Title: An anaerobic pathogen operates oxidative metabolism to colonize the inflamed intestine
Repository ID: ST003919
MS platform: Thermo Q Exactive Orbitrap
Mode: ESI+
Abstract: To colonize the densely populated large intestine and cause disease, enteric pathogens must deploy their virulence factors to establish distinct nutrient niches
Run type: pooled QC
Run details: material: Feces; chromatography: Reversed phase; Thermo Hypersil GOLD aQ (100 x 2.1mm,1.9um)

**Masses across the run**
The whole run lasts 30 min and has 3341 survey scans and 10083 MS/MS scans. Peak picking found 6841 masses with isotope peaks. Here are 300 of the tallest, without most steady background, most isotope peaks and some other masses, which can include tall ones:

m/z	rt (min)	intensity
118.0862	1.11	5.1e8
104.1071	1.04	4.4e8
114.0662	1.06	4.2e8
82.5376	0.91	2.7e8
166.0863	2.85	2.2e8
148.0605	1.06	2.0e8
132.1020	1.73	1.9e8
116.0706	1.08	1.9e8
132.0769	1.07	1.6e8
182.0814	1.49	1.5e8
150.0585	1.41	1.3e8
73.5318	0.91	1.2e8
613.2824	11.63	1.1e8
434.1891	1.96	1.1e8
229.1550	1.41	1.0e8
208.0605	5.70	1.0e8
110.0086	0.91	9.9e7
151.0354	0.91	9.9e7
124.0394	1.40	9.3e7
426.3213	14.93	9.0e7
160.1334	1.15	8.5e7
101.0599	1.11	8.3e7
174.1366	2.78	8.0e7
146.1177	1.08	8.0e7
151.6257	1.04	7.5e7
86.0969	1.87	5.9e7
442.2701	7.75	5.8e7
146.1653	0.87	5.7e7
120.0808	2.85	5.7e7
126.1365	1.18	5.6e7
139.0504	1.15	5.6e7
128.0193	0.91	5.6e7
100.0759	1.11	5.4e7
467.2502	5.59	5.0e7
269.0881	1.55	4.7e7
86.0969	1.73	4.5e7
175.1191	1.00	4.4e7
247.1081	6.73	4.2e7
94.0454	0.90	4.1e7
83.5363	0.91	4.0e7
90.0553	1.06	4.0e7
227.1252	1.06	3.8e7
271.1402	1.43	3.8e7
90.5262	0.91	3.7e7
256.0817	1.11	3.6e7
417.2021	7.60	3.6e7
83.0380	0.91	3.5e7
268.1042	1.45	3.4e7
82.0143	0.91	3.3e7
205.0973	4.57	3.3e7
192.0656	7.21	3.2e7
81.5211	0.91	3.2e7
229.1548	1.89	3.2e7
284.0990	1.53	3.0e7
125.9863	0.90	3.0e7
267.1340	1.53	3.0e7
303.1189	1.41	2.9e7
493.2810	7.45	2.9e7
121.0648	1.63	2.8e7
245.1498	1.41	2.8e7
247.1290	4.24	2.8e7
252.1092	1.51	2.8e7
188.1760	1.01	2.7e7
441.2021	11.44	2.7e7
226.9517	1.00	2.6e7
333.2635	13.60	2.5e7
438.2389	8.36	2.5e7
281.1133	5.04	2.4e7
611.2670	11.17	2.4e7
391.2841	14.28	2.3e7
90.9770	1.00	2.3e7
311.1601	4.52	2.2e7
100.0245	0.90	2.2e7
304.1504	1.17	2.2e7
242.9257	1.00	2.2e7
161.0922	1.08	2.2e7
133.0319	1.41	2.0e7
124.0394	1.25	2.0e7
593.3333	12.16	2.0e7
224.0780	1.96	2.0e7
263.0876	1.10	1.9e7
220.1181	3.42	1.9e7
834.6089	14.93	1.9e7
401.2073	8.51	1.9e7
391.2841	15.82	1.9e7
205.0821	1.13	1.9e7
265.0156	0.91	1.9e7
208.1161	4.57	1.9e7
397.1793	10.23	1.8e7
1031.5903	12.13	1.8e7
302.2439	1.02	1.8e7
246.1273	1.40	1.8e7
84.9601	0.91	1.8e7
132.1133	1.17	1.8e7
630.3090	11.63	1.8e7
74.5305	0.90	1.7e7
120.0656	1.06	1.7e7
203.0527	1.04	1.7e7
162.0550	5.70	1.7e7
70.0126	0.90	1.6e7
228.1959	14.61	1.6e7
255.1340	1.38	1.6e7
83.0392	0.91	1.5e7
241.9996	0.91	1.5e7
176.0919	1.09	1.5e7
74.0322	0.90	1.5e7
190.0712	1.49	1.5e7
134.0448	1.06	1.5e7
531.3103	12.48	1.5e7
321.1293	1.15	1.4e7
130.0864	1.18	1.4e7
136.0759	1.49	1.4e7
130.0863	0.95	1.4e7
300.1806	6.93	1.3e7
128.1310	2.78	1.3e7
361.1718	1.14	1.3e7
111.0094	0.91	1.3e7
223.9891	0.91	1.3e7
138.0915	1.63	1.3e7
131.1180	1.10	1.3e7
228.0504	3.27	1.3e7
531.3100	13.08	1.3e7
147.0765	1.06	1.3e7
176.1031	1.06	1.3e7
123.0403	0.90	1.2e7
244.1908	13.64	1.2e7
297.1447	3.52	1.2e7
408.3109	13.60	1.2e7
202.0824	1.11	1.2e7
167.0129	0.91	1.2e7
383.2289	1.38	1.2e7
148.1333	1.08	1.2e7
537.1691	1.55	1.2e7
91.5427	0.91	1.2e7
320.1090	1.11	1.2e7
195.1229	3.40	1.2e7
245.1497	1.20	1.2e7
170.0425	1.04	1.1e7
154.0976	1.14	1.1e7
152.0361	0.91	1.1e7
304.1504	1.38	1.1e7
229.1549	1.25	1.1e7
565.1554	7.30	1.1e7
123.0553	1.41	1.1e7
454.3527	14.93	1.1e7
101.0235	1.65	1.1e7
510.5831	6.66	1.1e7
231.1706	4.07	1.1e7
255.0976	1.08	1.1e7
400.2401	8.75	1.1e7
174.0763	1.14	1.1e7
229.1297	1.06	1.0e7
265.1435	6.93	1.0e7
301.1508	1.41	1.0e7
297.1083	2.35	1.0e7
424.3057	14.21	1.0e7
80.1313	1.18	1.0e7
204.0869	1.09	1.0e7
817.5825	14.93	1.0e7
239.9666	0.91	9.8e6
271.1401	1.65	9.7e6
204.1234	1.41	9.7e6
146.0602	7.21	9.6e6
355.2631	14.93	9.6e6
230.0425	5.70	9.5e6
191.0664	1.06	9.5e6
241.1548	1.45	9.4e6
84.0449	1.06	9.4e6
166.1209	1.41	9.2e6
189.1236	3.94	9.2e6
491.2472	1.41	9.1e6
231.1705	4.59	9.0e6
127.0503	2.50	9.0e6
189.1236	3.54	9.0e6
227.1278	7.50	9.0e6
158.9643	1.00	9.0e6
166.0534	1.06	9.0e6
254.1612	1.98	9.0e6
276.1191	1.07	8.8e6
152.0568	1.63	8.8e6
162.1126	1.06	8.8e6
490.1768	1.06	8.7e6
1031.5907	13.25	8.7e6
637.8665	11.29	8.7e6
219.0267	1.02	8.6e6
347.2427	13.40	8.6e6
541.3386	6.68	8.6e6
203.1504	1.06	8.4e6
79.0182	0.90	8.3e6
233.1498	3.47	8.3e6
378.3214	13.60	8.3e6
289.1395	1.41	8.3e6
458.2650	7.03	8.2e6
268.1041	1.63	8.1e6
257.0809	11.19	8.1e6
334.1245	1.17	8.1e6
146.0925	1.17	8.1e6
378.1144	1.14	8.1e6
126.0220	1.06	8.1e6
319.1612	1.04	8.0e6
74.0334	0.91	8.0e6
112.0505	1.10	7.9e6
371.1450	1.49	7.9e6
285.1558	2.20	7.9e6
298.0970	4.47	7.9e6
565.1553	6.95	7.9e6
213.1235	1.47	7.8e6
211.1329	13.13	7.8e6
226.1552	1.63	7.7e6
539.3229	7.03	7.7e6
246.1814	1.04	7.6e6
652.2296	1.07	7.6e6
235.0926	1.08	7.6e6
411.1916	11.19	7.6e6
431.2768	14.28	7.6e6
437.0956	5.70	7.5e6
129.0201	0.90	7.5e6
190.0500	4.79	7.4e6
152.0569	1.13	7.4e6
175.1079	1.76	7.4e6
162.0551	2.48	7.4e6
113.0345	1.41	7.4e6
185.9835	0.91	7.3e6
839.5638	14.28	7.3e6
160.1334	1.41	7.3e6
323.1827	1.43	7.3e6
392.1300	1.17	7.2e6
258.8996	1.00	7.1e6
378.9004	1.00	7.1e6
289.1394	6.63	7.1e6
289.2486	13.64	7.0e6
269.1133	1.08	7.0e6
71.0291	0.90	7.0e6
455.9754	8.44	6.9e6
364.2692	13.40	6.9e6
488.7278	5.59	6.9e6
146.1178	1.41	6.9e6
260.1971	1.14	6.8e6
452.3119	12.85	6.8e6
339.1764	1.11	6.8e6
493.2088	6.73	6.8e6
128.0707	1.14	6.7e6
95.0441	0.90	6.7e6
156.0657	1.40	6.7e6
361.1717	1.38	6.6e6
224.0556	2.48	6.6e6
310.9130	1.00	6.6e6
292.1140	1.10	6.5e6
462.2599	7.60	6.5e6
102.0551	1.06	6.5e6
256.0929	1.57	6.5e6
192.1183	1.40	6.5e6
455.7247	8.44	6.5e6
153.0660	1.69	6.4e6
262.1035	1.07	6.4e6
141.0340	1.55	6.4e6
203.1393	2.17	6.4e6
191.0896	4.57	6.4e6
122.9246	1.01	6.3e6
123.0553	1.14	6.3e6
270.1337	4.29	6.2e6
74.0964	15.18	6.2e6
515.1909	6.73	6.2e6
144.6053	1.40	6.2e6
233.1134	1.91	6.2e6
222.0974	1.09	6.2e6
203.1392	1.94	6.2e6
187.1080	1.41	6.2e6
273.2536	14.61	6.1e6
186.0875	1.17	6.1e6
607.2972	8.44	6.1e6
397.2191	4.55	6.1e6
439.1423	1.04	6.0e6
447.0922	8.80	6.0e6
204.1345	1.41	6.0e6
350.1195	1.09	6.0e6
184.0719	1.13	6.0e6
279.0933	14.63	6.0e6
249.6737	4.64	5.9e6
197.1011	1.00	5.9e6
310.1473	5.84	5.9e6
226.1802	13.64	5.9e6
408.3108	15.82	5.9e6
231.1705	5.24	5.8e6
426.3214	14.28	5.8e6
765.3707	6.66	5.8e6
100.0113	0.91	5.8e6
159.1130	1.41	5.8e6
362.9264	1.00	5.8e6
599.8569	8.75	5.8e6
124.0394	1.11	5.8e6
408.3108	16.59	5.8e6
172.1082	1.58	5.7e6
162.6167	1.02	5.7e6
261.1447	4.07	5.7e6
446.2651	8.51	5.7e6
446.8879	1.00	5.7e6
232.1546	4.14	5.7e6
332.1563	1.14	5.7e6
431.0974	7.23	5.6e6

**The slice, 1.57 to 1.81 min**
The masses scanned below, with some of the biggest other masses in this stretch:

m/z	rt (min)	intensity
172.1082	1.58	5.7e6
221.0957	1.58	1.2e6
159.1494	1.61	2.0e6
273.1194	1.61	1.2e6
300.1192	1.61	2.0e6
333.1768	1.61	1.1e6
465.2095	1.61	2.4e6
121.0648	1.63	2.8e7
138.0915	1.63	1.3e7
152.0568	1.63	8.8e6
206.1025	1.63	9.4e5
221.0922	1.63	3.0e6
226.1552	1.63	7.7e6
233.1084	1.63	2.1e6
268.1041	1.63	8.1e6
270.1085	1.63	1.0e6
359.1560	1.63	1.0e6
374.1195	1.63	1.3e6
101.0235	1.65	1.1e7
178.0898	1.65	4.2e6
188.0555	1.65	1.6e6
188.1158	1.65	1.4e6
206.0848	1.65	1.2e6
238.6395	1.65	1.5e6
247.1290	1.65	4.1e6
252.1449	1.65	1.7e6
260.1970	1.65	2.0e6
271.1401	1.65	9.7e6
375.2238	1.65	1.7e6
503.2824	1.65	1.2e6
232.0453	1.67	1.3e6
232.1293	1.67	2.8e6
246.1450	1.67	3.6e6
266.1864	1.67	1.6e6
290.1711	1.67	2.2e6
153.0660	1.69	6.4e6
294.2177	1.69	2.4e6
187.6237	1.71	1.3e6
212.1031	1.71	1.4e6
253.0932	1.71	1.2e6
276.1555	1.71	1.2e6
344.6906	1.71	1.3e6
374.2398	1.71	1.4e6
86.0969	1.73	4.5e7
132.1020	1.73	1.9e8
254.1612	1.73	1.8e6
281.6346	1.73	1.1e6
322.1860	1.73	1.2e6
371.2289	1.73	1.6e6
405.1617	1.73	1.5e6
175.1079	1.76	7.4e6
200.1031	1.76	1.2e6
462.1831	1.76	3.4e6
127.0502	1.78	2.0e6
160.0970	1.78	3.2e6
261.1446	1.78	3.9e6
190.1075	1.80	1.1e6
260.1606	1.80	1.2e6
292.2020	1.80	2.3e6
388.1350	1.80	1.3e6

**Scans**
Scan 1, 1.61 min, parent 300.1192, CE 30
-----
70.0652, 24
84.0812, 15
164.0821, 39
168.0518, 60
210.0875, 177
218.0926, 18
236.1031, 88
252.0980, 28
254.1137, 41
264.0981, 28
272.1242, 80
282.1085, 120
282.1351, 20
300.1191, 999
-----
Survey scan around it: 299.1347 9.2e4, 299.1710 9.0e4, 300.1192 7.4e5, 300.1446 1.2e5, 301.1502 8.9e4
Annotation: Likely formula C12H17N3O6 ([M+H]+, ion C12H18N3O6+). Confidence 0.94.
Peak formulas, by exact mass:
  m/z 70.0652 C4H8N+
  m/z 84.0812 C5H10N+
  m/z 164.0821 C8H10N3O+ loss of C4H8O5
  m/z 210.0875 C9H12N3O3+ loss of C3H6O3
  m/z 218.0926 C11H12N3O2+
  m/z 236.1031 C11H14N3O3+ loss of CH2O2 + H2O
  m/z 252.0980 C11H14N3O4+ loss of CH4O2
  m/z 254.1137 C11H16N3O4+ loss of CH2O2
  m/z 264.0981 C12H14N3O4+ loss of 2 H2O
  m/z 272.1242 C11H18N3O5+ loss of CO
  m/z 282.1085 C12H16N3O5+ loss of H2O
  m/z 300.1191 C12H18N3O6+ (precursor)

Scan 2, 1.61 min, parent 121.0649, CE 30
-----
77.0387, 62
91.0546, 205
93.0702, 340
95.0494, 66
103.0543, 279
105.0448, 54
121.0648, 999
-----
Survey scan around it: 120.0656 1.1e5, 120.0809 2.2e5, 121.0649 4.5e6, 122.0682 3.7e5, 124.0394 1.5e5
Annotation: Ion formula C8H9O+; adduct and structure open. Confidence 1.00.
Peak formulas, by exact mass:
  m/z 77.0387 C6H5+ loss of C2H4O
  m/z 91.0546 C7H7+ loss of CH2O
  m/z 93.0702 C7H9+ loss of CO
  m/z 95.0494 C6H7O+ loss of C2H2
  m/z 103.0543 C8H7+ loss of H2O
  m/z 121.0648 C8H9O+ (precursor)

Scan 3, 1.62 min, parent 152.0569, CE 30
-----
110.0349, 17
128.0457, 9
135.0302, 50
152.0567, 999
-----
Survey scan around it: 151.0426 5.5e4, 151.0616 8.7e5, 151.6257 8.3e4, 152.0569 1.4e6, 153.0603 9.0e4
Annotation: Ion formula C5H6N5O+; adduct and structure open. Confidence 1.00. Class: Imidazopyrimidines.
Peak formulas, by exact mass:
  m/z 110.0349 C4H4N3O+ loss of CH2N2
  m/z 135.0302 C5H3N4O+ loss of NH3
  m/z 152.0567 C5H6N5O+ (precursor)

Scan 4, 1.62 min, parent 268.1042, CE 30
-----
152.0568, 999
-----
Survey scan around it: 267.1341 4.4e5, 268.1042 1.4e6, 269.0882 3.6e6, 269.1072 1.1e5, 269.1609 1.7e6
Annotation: Likely formula C10H13N5O4 ([M+H]+, ion C10H14N5O4+). Confidence 0.98.
Peak formulas, by exact mass:
  m/z 152.0568 C5H6N5O+ loss of C5H8O3
Chance of each structure for C10H13N5O4 [M+H]+:
  2'-Deoxyguanosine, N=c1nc(O)c2ncn(C3CC(O)C(CO)O3)c2[nH]1 (0.17)
  Nc1nc(=O)[nH]c2c1ncn2C1CC(O)C(CO)O1 (0.04)
  other (0.79)

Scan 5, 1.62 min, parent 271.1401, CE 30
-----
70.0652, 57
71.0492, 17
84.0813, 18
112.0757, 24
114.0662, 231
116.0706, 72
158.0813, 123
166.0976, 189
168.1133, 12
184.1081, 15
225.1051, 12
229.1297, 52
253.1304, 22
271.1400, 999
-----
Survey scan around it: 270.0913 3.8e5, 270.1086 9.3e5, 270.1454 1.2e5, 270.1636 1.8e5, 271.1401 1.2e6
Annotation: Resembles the [M+H]+ spectrum of a known compound (Cc1[nH]c(NCCCC(N)C(=O)O)nc1O, m/z 229.1295); the precursor differs by +C2H2O. Likely C11H18N4O4, observed as [M+H]+. The formula is firmer than the structure.
Peak formulas, by exact mass:
  m/z 70.0652 C4H8N+
  m/z 112.0757 C6H10NO+ loss of C5H9N3O3
  m/z 114.0662 C4H8N3O+ loss of C7H11NO3
  m/z 158.0813 C7H12NO3+ loss of C4H7N3O
  m/z 166.0976 C8H12N3O+ loss of C3H7NO3
  m/z 168.1133 C8H14N3O+ loss of C3H5NO3
  m/z 184.1081 C8H14N3O2+ loss of C3H5NO2
  m/z 253.1304 C11H17N4O3+ loss of H2O
  m/z 271.1400 C11H19N4O4+ (precursor)

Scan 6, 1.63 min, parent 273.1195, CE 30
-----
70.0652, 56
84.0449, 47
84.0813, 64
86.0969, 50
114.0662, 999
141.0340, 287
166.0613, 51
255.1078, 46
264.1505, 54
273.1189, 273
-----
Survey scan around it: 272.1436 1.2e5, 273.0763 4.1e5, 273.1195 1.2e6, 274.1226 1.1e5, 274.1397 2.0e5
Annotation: Likely formula C10H16N4O5 ([M+H]+, ion C10H17N4O5+). Confidence 0.84.
Peak formulas, by exact mass:
  m/z 70.0652 C4H8N+
  m/z 84.0449 C4H6NO+ loss of C6H11N3O4
  m/z 84.0813 C5H10N+ loss of C5H7N3O5
  m/z 86.0969 C5H12N+ loss of C5H5N3O5
  m/z 114.0662 C4H8N3O+ loss of C6H9NO4
  m/z 166.0613 C7H8N3O2+ loss of C3H9NO3
  m/z 273.1189 C10H17N4O5+ (precursor)

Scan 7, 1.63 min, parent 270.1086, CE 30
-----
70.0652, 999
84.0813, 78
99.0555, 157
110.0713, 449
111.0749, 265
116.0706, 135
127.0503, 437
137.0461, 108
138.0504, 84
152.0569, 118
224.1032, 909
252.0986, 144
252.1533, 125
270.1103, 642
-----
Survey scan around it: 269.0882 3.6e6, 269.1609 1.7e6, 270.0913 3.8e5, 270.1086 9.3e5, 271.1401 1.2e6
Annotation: Likely formula C11H15N3O5 ([M+H]+, ion C11H16N3O5+). Confidence 0.85. Class: Carboxylic acids and derivatives.
Peak formulas, by exact mass:
  m/z 70.0652 C4H8N+
  m/z 84.0813 C5H10N+ loss of C6H6N2O5
  m/z 99.0555 C4H7N2O+ loss of C7H9NO4
  m/z 110.0713 C5H8N3+ loss of C6H8O5
  m/z 116.0706 C5H10NO2+ loss of C6H6N2O3
  m/z 127.0503 C5H7N2O2+ loss of C6H9NO3
  m/z 224.1032 C10H14N3O3+ loss of CH2O2
  m/z 252.0986 C11H14N3O4+ loss of H2O
  m/z 270.1103 C11H16N3O5+ (precursor)

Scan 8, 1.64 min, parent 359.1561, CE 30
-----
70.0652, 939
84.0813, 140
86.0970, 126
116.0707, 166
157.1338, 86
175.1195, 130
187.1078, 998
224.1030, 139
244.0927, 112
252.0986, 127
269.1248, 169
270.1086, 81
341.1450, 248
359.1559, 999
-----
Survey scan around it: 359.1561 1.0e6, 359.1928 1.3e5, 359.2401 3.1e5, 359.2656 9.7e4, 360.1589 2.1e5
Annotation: Likely formula C14H22N4O7 ([M+H]+, ion C14H23N4O7+). Confidence 0.94. Class: Polypeptides.
Peak formulas, by exact mass:
  m/z 70.0652 C4H8N+
  m/z 84.0813 C5H10N+
  m/z 86.0970 C5H12N+
  m/z 116.0707 C5H10NO2+
  m/z 157.1338 C8H17N2O+
  m/z 175.1195 C6H15N4O2+ loss of C8H8O5
  m/z 187.1078 C8H15N2O3+ loss of C6H8N2O4
  m/z 224.1030 C10H14N3O3+ loss of C4H9NO4
  m/z 244.0927 C9H14N3O5+ loss of C5H9NO2
  m/z 252.0986 C11H14N3O4+ loss of C3H9NO3
  m/z 269.1248 C11H17N4O4+ loss of C3H6O3
  m/z 270.1086 C11H16N3O5+ loss of C3H7NO2
  m/z 341.1450 C14H21N4O6+ loss of H2O
  m/z 359.1559 C14H23N4O7+ (precursor)
Chance of each structure for C14H22N4O7 [M+H]+:
  CC(NC(=O)C1CCCN1C(=O)CNC(=O)C(N)CC(=O)O)C(=O)O (in silico) (0.20)
  other (0.80)

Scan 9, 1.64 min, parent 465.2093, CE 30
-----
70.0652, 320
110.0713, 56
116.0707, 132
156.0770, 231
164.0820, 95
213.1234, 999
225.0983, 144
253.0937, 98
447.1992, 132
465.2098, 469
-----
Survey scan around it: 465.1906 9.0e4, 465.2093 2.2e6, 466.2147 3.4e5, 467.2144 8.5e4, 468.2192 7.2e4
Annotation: Likely formula C20H28N6O7 ([M+H]+, ion C20H29N6O7+). Confidence 1.00.
Peak formulas, by exact mass:
  m/z 70.0652 C4H8N+
  m/z 110.0713 C5H8N3+
  m/z 116.0707 C5H10NO2+
  m/z 156.0770 C6H10N3O2+
  m/z 164.0820 C8H10N3O+
  m/z 213.1234 C10H17N2O3+
  m/z 225.0983 C9H13N4O3+
  m/z 253.0937 C10H13N4O4+
  m/z 447.1992 C20H27N6O6+ loss of H2O
  m/z 465.2098 C20H29N6O7+ (precursor)
Chance of each structure for C20H28N6O7 [M+H]+:
  NC(CC(=O)O)C(=O)NC(Cc1cnc[nH]1)C(=O)N1CCCC1C(=O)N1CCCC1C(=O)O (in silico) (0.22)
  other (0.78)

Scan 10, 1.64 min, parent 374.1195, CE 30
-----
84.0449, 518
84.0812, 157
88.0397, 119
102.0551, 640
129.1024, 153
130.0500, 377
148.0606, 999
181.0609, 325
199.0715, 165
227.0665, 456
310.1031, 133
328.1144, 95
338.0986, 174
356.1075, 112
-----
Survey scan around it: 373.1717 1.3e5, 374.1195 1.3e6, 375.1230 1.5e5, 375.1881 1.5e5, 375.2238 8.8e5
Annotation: Likely formula C14H19N3O9 ([M+H]+, ion C14H20N3O9+). Confidence 0.90.
Peak formulas, by exact mass:
  m/z 84.0449 C4H6NO+
  m/z 84.0812 C5H10N+
  m/z 88.0397 C3H6NO2+
  m/z 102.0551 C4H8NO2+
  m/z 129.1024 C6H13N2O+
  m/z 130.0500 C5H8NO3+
  m/z 148.0606 C5H10NO4+
  m/z 181.0609 C8H9N2O3+ loss of C6H11NO6
  m/z 199.0715 C8H11N2O4+ loss of C6H9NO5
  m/z 227.0665 C9H11N2O5+ loss of C5H9NO4
  m/z 310.1031 C13H16N3O6+ loss of CH2O2 + H2O
  m/z 328.1144 C13H18N3O7+ loss of CH2O2
  m/z 338.0986 C14H16N3O7+ loss of 2 H2O
Chance of each structure:
  O=C(O)CCC(NC(=O)C(CC(=O)O)NC(=O)C1CCC(=O)N1)C(=O)O as [M+H]+ (in silico) (0.13)
  Glu-Asp-Glu, NC(CCC(=O)O)C(=O)NC(CC(=O)O)C(=O)NC(CCC(=O)O)C(=O)O as [M+H-H2O]+ (0.07)
  other (0.80)

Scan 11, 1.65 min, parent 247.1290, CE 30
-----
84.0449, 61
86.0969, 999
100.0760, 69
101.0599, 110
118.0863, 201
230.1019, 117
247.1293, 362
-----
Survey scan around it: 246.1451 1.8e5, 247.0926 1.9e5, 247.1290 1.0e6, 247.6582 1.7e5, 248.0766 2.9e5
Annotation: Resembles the [M+H]+ spectrum of gamma-Glutamylleucine (CC(C)CC(NC(=O)CCC(N)C(=O)O)C(=O)O, m/z 261.1445); the precursor differs by -CH2. Ion C10H19N2O5+, neutral C10H18N2O5. Probably one CH2 fewer (demethylated form or lower homolog); the site is not known. The link is tentative.
Peak formulas, by exact mass:
  m/z 84.0449 C4H6NO+ loss of C6H13NO4
  m/z 86.0969 C5H12N+ loss of C5H7NO5
  m/z 118.0863 C5H12NO2+ loss of C5H7NO3
  m/z 230.1019 C10H16NO5+ loss of NH3
  m/z 247.1293 C10H19N2O5+ (precursor)

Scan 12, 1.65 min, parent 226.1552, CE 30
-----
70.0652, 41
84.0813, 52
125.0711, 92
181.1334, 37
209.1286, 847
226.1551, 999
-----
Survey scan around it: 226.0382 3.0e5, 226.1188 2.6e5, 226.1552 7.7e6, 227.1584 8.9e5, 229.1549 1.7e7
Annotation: Likely formula C11H19N3O2 ([M+H]+, ion C11H20N3O2+). Confidence 0.80. Class: Carboxylic acids and derivatives.
Peak formulas, by exact mass:
  m/z 70.0652 C4H8N+ loss of C7H12N2O2
  m/z 84.0813 C5H10N+ loss of C6H10N2O2
  m/z 125.0711 C6H9N2O+ loss of C5H11NO
  m/z 181.1334 C10H17N2O+ loss of CH3NO
  m/z 209.1286 C11H17N2O2+ loss of NH3
  m/z 226.1551 C11H20N3O2+ (precursor)

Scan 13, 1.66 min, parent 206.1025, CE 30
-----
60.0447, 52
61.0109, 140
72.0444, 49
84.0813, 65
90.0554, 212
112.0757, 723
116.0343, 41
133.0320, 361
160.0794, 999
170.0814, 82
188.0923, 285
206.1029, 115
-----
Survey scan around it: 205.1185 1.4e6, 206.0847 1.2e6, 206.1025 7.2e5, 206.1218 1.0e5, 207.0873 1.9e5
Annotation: Likely formula C8H15NO5 ([M+H]+, ion C8H16NO5+). The spectrum may be mixed.

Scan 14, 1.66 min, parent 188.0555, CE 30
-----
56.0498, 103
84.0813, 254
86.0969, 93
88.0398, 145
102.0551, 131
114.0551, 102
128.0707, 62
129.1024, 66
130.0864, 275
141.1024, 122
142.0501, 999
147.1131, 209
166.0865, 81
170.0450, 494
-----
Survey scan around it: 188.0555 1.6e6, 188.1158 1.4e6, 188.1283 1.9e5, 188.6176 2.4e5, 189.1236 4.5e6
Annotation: Ion formula C7H10NO5+; adduct and structure open. Confidence 0.98.
Peak formulas, by exact mass:
  m/z 56.0498 C3H6N+ loss of C4H4O5
  m/z 88.0398 C3H6NO2+ loss of C4H4O3
  m/z 102.0551 C4H8NO2+ loss of C3H2O3
  m/z 114.0551 C5H8NO2+ loss of C2H2O3
  m/z 142.0501 C6H8NO3+ loss of CH2O2
  m/z 170.0450 C7H8NO4+ loss of H2O

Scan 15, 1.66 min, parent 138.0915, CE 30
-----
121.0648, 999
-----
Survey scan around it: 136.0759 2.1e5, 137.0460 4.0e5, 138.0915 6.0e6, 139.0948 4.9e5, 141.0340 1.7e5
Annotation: Ion formula C8H12NO+; adduct and structure open. Confidence 1.00. Class: Benzene and substituted derivatives.
Peak formulas, by exact mass:
  m/z 121.0648 C8H9O+ loss of NH3

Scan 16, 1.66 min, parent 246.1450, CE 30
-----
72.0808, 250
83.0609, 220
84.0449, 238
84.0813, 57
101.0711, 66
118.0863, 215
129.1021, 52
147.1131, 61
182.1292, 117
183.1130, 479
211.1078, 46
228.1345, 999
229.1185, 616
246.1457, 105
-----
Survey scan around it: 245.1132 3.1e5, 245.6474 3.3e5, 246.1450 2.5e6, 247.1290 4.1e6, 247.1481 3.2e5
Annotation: Likely formula C10H19N3O4 ([M+H]+, ion C10H20N3O4+). Confidence 0.99. Class: Carboxylic acids and derivatives.
Peak formulas, by exact mass:
  m/z 72.0808 C4H10N+ loss of C6H10N2O4
  m/z 83.0609 C4H7N2+ loss of C6H13NO4
  m/z 84.0449 C4H6NO+ loss of C6H14N2O3
  m/z 84.0813 C5H10N+ loss of C5H10N2O4
  m/z 101.0711 C4H9N2O+ loss of C6H11NO3
  m/z 118.0863 C5H12NO2+ loss of C5H8N2O2
  m/z 129.1021 C6H13N2O+ loss of C4H7NO3
  m/z 147.1131 C6H15N2O2+ loss of C4H5NO2
  m/z 182.1292 C9H16N3O+ loss of CH2O2 + H2O
  m/z 183.1130 C9H15N2O2+ loss of CH5NO2
  m/z 211.1078 C10H15N2O3+ loss of H2O + NH3
  m/z 228.1345 C10H18N3O3+ loss of H2O
  m/z 229.1185 C10H17N2O4+ loss of NH3
  m/z 246.1457 C10H20N3O4+ (precursor)
Chance of each structure for C10H19N3O4 [M+H]+:
  Glutaminyl-Valine, CC(C)C(NC(=O)C(N)CCC(N)=O)C(=O)O (0.45)
  other (0.55)

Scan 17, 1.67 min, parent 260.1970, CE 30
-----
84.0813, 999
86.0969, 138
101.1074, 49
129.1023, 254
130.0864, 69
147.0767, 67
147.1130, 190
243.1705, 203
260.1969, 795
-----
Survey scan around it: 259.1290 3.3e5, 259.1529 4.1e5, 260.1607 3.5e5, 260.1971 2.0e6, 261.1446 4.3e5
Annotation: Ion formula C12H26N3O3+; adduct and structure open. Confidence 1.00. Class: Carboxylic acids and derivatives.
Peak formulas, by exact mass:
  m/z 84.0813 C5H10N+ loss of C7H16N2O3
  m/z 86.0969 C5H12N+ loss of C7H14N2O3
  m/z 101.1074 C5H13N2+ loss of C7H13NO3
  m/z 129.1023 C6H13N2O+ loss of C6H13NO2
  m/z 130.0864 C6H12NO2+ loss of C6H14N2O
  m/z 147.0767 C5H11N2O3+ loss of C7H15N
  m/z 147.1130 C6H15N2O2+ loss of C6H11NO
  m/z 243.1705 C12H23N2O3+ loss of NH3
  m/z 260.1969 C12H26N3O3+ (precursor)

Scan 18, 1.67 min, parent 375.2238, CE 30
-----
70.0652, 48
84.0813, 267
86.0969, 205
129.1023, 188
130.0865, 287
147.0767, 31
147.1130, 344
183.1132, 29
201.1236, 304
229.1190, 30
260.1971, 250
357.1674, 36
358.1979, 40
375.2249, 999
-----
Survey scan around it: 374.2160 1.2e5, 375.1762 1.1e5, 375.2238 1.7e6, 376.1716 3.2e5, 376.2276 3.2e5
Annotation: Likely formula C16H30N4O6 ([M+H]+, ion C16H31N4O6+). Confidence 0.89. Class: Polypeptides.
Peak formulas, by exact mass:
  m/z 70.0652 C4H8N+
  m/z 84.0813 C5H10N+
  m/z 86.0969 C5H12N+
  m/z 129.1023 C6H13N2O+
  m/z 130.0865 C6H12NO2+
  m/z 147.0767 C5H11N2O3+
  m/z 147.1130 C6H15N2O2+
  m/z 183.1132 C9H15N2O2+ loss of C7H16N2O4
  m/z 201.1236 C9H17N2O3+ loss of C7H14N2O3
  m/z 229.1190 C10H17N2O4+ loss of C6H14N2O2
  m/z 260.1971 C12H26N3O3+ loss of C4H5NO3
  m/z 358.1979 C16H28N3O6+ loss of NH3
  m/z 375.2249 C16H31N4O6+ (precursor)
Chance of each structure for C16H30N4O6 [M+H]+:
  aspartylleucyllysine, CC(C)CC(NC(=O)C(N)CC(=O)O)C(=O)NC(CCCCN)C(=O)O (0.27)
  aspartylisoleucyllysine, CCC(C)C(NC(=O)C(N)CC(=O)O)C(=O)NC(CCCCN)C(=O)O (0.06)
  leucylaspartyllysine, CC(C)CC(N)C(=O)NC(CC(=O)O)C(=O)NC(CCCCN)C(=O)O (0.04)
  other (0.63)

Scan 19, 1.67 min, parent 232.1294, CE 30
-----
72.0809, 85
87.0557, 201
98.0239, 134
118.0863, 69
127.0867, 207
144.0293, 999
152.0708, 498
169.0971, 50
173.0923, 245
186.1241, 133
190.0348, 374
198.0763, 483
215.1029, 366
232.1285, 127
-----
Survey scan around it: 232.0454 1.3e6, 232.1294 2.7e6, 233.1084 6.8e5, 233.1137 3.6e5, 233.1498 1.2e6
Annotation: Likely formula C9H17N3O4 ([M+H]+, ion C9H18N3O4+). Confidence 1.00. Class: Carboxylic acids and derivatives.
Peak formulas, by exact mass:
  m/z 72.0809 C4H10N+ loss of C5H8N2O4
  m/z 87.0557 C3H7N2O+ loss of C6H11NO3
  m/z 98.0239 C4H4NO2+ loss of C5H14N2O2
  m/z 118.0863 C5H12NO2+ loss of C4H6N2O2
  m/z 127.0867 C6H11N2O+ loss of C3H7NO3
  m/z 144.0293 C5H6NO4+ loss of C4H12N2
  m/z 152.0708 C8H10NO2+
  m/z 169.0971 C8H13N2O2+ loss of CH5NO2
  m/z 173.0923 C7H13N2O3+ loss of C2H5NO
  m/z 186.1241 C8H16N3O2+ loss of CH2O2
  m/z 215.1029 C9H15N2O4+ loss of NH3
  m/z 232.1285 C9H18N3O4+ (precursor)
Chance of each structure for C9H17N3O4 [M+H]+:
  Asn-Val, CC(C)C(NC(=O)C(N)CC(N)=O)C(=O)O (0.49)
  other (0.51)

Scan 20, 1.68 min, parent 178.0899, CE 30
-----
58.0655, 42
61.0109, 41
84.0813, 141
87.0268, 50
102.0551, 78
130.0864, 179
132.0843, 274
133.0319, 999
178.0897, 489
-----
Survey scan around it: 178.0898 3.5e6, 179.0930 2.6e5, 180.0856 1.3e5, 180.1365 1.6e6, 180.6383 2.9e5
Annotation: Likely formula C7H15NO2S ([M+H]+, ion C7H16NO2S+). Confidence 1.00.
Peak formulas, by exact mass:
  m/z 58.0655 C3H8N+ loss of C4H8O2S
  m/z 61.0109 C2H5S+ loss of C5H11NO2
  m/z 84.0813 C5H10N+ loss of C2H6O2S
  m/z 87.0268 C4H7S+ loss of C3H9NO2
  m/z 102.0551 C4H8NO2+ loss of C3H8S
  m/z 130.0864 C6H12NO2+ loss of CH4S
  m/z 132.0843 C6H14NS+ loss of CH2O2
  m/z 133.0319 C5H9O2S+ loss of C2H7N
  m/z 178.0897 C7H16NO2S+ (precursor)
Chance of each structure for C7H15NO2S [M+H]+:
  2-(dimethylamino)-4-methylsulfanylbutanoic acid, CSCCC(C(=O)O)N(C)C (0.35)
  2-(ethylamino)-4-methylsulfanylbutanoic acid, CCNC(CCSC)C(=O)O (0.06)
  other (0.59)

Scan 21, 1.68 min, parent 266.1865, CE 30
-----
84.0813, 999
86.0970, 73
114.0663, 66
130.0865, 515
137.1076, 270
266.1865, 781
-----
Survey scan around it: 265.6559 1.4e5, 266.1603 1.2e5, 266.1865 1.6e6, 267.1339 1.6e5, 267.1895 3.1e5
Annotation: Ion formula C14H24N3O2+; adduct and structure open. Confidence 0.93.
Peak formulas, by exact mass:
  m/z 84.0813 C5H10N+ loss of C9H14N2O2
  m/z 86.0970 C5H12N+ loss of C9H12N2O2
  m/z 114.0663 C4H8N3O+ loss of C10H16O
  m/z 130.0865 C6H12NO2+ loss of C8H12N2
  m/z 137.1076 C8H13N2+ loss of C6H11NO2
  m/z 266.1865 C14H24N3O2+ (precursor)

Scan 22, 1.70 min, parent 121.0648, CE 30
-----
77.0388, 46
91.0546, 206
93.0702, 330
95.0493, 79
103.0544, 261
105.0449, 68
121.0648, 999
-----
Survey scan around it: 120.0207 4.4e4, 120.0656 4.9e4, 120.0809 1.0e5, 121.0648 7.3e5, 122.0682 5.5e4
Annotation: Ion formula C8H9O+; adduct and structure open. Confidence 1.00.
Peak formulas, by exact mass:
  m/z 77.0388 C6H5+ loss of C2H4O
  m/z 91.0546 C7H7+ loss of CH2O
  m/z 93.0702 C7H9+ loss of CO
  m/z 95.0493 C6H7O+ loss of C2H2
  m/z 103.0544 C8H7+ loss of H2O
  m/z 121.0648 C8H9O+ (precursor)

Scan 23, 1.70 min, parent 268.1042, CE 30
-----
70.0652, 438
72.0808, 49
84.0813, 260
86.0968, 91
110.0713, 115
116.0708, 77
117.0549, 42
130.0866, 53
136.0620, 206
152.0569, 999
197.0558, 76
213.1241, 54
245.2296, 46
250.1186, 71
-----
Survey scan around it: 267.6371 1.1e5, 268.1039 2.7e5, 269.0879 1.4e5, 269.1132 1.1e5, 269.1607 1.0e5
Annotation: Likely formula C10H13N5O4 ([M+H]+, ion C10H14N5O4+). Confidence 0.90. Class: Purine nucleosides.
Peak formulas, by exact mass:
  m/z 70.0652 C4H8N+ loss of C6H6N4O4
  m/z 72.0808 C4H10N+ loss of C6H4N4O4
  m/z 84.0813 C5H10N+ loss of C5H4N4O4
  m/z 110.0713 C5H8N3+ loss of C5H6N2O4
  m/z 116.0708 C5H10NO2+ loss of C5H4N4O2
  m/z 117.0549 C5H9O3+ loss of C5H5N5O
  m/z 130.0866 C6H12NO2+ loss of C4H2N4O2
  m/z 136.0620 C5H6N5+ loss of C5H8O4
  m/z 152.0569 C5H6N5O+ loss of C5H8O3
  m/z 197.0558 C8H9N2O4+ loss of C2H5N3
Chance of each structure for C10H13N5O4 [M+H]+:
  2'-Deoxyguanosine, N=c1nc(O)c2ncn(C3CC(O)C(CO)O3)c2[nH]1 (0.19)
  O=c1[nH]c(NC2CC(O)C(CO)O2)nc2nc[nH]c12 (0.04)
  other (0.77)

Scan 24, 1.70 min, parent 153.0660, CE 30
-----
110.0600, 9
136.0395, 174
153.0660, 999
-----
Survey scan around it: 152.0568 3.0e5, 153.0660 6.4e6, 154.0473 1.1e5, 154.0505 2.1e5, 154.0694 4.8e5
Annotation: Likely formula C7H8N2O2 ([M+H]+, ion C7H9N2O2+). Confidence 0.78.
Peak formulas, by exact mass:
  m/z 110.0600 C6H8NO+ loss of HNCO
  m/z 136.0395 C7H6NO2+ loss of NH3
  m/z 153.0660 C7H9N2O2+ (precursor)
Chance of each structure for C7H8N2O2 [M+H]+:
  N1-Methyl-4-pyridone-3-carboxamide, Cn1ccc(=O)c(C(N)=O)c1 (0.33)
  2-methyl-4-oxo-3H-pyridine-5-carboxamide, CC1=NC=C(C(N)=O)C(=O)C1 (0.05)
  other (0.62)

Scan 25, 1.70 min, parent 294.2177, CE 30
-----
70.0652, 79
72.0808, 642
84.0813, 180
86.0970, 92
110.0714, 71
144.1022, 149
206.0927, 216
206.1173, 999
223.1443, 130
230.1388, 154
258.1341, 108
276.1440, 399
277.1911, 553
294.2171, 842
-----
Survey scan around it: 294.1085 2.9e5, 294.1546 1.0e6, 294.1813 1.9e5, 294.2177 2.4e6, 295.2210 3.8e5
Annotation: Likely formula C16H27N3O2 ([M+H]+, ion C16H28N3O2+). Confidence 0.94.
Peak formulas, by exact mass:
  m/z 70.0652 C4H8N+
  m/z 72.0808 C4H10N+
  m/z 84.0813 C5H10N+
  m/z 86.0970 C5H12N+
  m/z 110.0714 C5H8N3+ loss of C11H20O2
  m/z 144.1022 C7H14NO2+ loss of C9H14N2
  m/z 206.1173 C12H16NO2+ loss of C4H12N2
  m/z 223.1443 C12H19N2O2+ loss of C4H9N
  m/z 277.1911 C16H25N2O2+ loss of NH3
  m/z 294.2171 C16H28N3O2+ (precursor)
Chance of each structure for C16H27N3O2 [M+H]+:
  NCCCCNCCCNC(=O)CCc1ccc(O)cc1 (in silico) (0.09)
  NCCCNCCCCNC(=O)CCc1ccc(O)cc1 (in silico) (0.03)
  other (0.88)

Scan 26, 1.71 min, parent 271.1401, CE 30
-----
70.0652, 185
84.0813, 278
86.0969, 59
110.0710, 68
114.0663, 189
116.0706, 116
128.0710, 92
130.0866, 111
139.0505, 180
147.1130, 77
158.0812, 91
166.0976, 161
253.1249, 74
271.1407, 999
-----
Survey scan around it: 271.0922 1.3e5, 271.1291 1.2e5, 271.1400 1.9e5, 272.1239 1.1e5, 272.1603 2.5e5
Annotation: Likely formula C11H18N4O4 ([M+H]+, ion C11H19N4O4+). Confidence 0.92. Class: Carboxylic acids and derivatives.
Peak formulas, by exact mass:
  m/z 70.0652 C4H8N+
  m/z 84.0813 C5H10N+ loss of C6H9N3O4
  m/z 86.0969 C5H12N+ loss of C6H7N3O4
  m/z 110.0710 C5H8N3+ loss of C6H11NO4
  m/z 114.0663 C4H8N3O+ loss of C7H11NO3
  m/z 116.0706 C5H10NO2+ loss of C6H9N3O2
  m/z 128.0710 C6H10NO2+ loss of C5H9N3O2
  m/z 130.0866 C6H12NO2+ loss of C5H7N3O2
  m/z 139.0505 C6H7N2O2+ loss of C5H12N2O2
  m/z 147.1130 C6H15N2O2+ loss of C5H4N2O2
  m/z 158.0812 C7H12NO3+ loss of C4H7N3O
  m/z 166.0976 C8H12N3O+ loss of C3H7NO3
  m/z 271.1407 C11H19N4O4+ (precursor)
Chance of each structure for C11H18N4O4 [M+H]+:
  CC(=O)NC(CCCN=C1NC(=O)C(C)N1)C(=O)O (in silico) (0.19)
  other (0.81)

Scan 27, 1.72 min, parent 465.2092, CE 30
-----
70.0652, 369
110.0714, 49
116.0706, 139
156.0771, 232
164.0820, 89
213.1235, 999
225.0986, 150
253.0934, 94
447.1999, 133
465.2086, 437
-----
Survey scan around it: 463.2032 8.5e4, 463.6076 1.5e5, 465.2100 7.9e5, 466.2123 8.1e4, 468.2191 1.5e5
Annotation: Likely formula C20H28N6O7 ([M+H]+, ion C20H29N6O7+). Confidence 1.00.
Peak formulas, by exact mass:
  m/z 70.0652 C4H8N+
  m/z 110.0714 C5H8N3+
  m/z 116.0706 C5H10NO2+
  m/z 156.0771 C6H10N3O2+
  m/z 164.0820 C8H10N3O+
  m/z 213.1235 C10H17N2O3+
  m/z 225.0986 C9H13N4O3+
  m/z 253.0934 C10H13N4O4+
  m/z 447.1999 C20H27N6O6+ loss of H2O
  m/z 465.2086 C20H29N6O7+ (precursor)
Chance of each structure for C20H28N6O7 [M+H]+:
  NC(CC(=O)O)C(=O)NC(Cc1cnc[nH]1)C(=O)N1CCCC1C(=O)N1CCCC1C(=O)O (in silico) (0.22)
  other (0.78)

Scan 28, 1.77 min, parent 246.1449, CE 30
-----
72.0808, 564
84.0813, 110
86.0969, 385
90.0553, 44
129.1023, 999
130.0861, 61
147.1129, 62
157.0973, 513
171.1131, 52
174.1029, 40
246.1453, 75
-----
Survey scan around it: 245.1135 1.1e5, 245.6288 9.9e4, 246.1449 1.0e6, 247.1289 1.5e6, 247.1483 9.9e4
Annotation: Likely formula C10H19N3O4 ([M+H]+, ion C10H20N3O4+). Confidence 0.96. Class: Carboxylic acids and derivatives.
Peak formulas, by exact mass:
  m/z 72.0808 C4H10N+ loss of C6H10N2O4
  m/z 84.0813 C5H10N+ loss of C5H10N2O4
  m/z 86.0969 C5H12N+ loss of C5H8N2O4
  m/z 90.0553 C3H8NO2+ loss of C7H12N2O2
  m/z 129.1023 C6H13N2O+ loss of C4H7NO3
  m/z 130.0861 C6H12NO2+ loss of C4H8N2O2
  m/z 147.1129 C6H15N2O2+ loss of C4H5NO2
  m/z 157.0973 C7H13N2O2+ loss of C3H7NO2
  m/z 171.1131 C8H15N2O2+ loss of C2H5NO2
  m/z 174.1029 C10H12N3+
  m/z 246.1453 C10H20N3O4+ (precursor)

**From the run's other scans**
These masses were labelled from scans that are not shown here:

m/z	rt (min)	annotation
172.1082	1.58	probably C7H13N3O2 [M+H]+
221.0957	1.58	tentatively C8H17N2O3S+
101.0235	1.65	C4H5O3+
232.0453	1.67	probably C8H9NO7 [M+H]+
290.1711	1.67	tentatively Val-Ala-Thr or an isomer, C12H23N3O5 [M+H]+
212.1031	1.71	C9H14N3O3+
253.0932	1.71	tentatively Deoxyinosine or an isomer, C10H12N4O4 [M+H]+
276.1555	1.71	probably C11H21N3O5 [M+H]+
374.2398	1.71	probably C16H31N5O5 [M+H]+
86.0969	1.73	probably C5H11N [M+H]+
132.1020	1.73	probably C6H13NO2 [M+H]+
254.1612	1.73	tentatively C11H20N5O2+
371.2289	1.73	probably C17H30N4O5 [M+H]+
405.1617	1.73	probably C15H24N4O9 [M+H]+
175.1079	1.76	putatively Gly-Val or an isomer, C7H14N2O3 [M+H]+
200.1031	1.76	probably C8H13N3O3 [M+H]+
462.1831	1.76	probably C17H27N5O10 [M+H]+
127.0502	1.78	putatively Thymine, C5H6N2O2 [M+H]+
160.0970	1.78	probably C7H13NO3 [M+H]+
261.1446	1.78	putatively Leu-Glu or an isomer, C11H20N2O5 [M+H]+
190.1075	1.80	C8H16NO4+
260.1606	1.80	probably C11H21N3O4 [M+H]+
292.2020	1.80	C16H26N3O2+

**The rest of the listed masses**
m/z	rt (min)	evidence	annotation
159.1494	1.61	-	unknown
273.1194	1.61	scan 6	probably C10H16N4O5 [M+H]+
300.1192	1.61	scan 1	probably C12H17N3O6 [M+H]+
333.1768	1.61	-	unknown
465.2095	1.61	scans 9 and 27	probably C20H28N6O7 [M+H]+
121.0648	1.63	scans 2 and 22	C8H9O+
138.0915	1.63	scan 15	C8H12NO+
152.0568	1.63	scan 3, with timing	C5H6N5O+, probably an in-source fragment of the molecule that gives 268.1041 (C10H13N5O4)
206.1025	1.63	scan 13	probably C8H15NO5 [M+H]+ (the spectrum may be mixed)
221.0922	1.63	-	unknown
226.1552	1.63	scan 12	probably C11H19N3O2 [M+H]+
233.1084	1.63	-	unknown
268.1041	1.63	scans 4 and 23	probably C10H13N5O4 [M+H]+
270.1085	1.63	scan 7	probably C11H15N3O5 [M+H]+
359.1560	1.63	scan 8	probably C14H22N4O7 [M+H]+
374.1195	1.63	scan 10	probably C14H19N3O9 [M+H]+
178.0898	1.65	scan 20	probably C7H15NO2S [M+H]+
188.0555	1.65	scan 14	C7H10NO5+
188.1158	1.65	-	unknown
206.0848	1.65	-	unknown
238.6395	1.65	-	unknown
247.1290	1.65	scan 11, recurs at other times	probably C10H18N2O5 [M+H]+ (perhaps background, or a peak's tail)
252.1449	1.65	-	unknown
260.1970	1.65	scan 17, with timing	C12H26N3O3+, probably an in-source fragment of the molecule that gives 375.2238 (C16H30N4O6)
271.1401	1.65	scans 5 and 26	probably C11H18N4O4 [M+H]+
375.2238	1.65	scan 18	probably C16H30N4O6 [M+H]+
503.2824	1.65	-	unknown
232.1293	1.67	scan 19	probably C9H17N3O4 [M+H]+
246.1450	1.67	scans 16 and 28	probably C10H19N3O4 [M+H]+
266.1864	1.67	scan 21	C14H24N3O2+
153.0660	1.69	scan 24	probably C7H8N2O2 [M+H]+
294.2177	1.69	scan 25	probably C16H27N3O2 [M+H]+
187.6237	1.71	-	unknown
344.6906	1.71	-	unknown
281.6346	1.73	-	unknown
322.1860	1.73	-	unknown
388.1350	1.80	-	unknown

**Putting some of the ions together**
- At 1.63 min, 2 masses probably come from one molecule, C10H13N5O4: 268.1041 [M+H]+ and 152.0568 fragment.
- At 1.65 min, 2 masses probably come from one molecule, C16H30N4O6: 375.2238 [M+H]+ and 260.1970 fragment.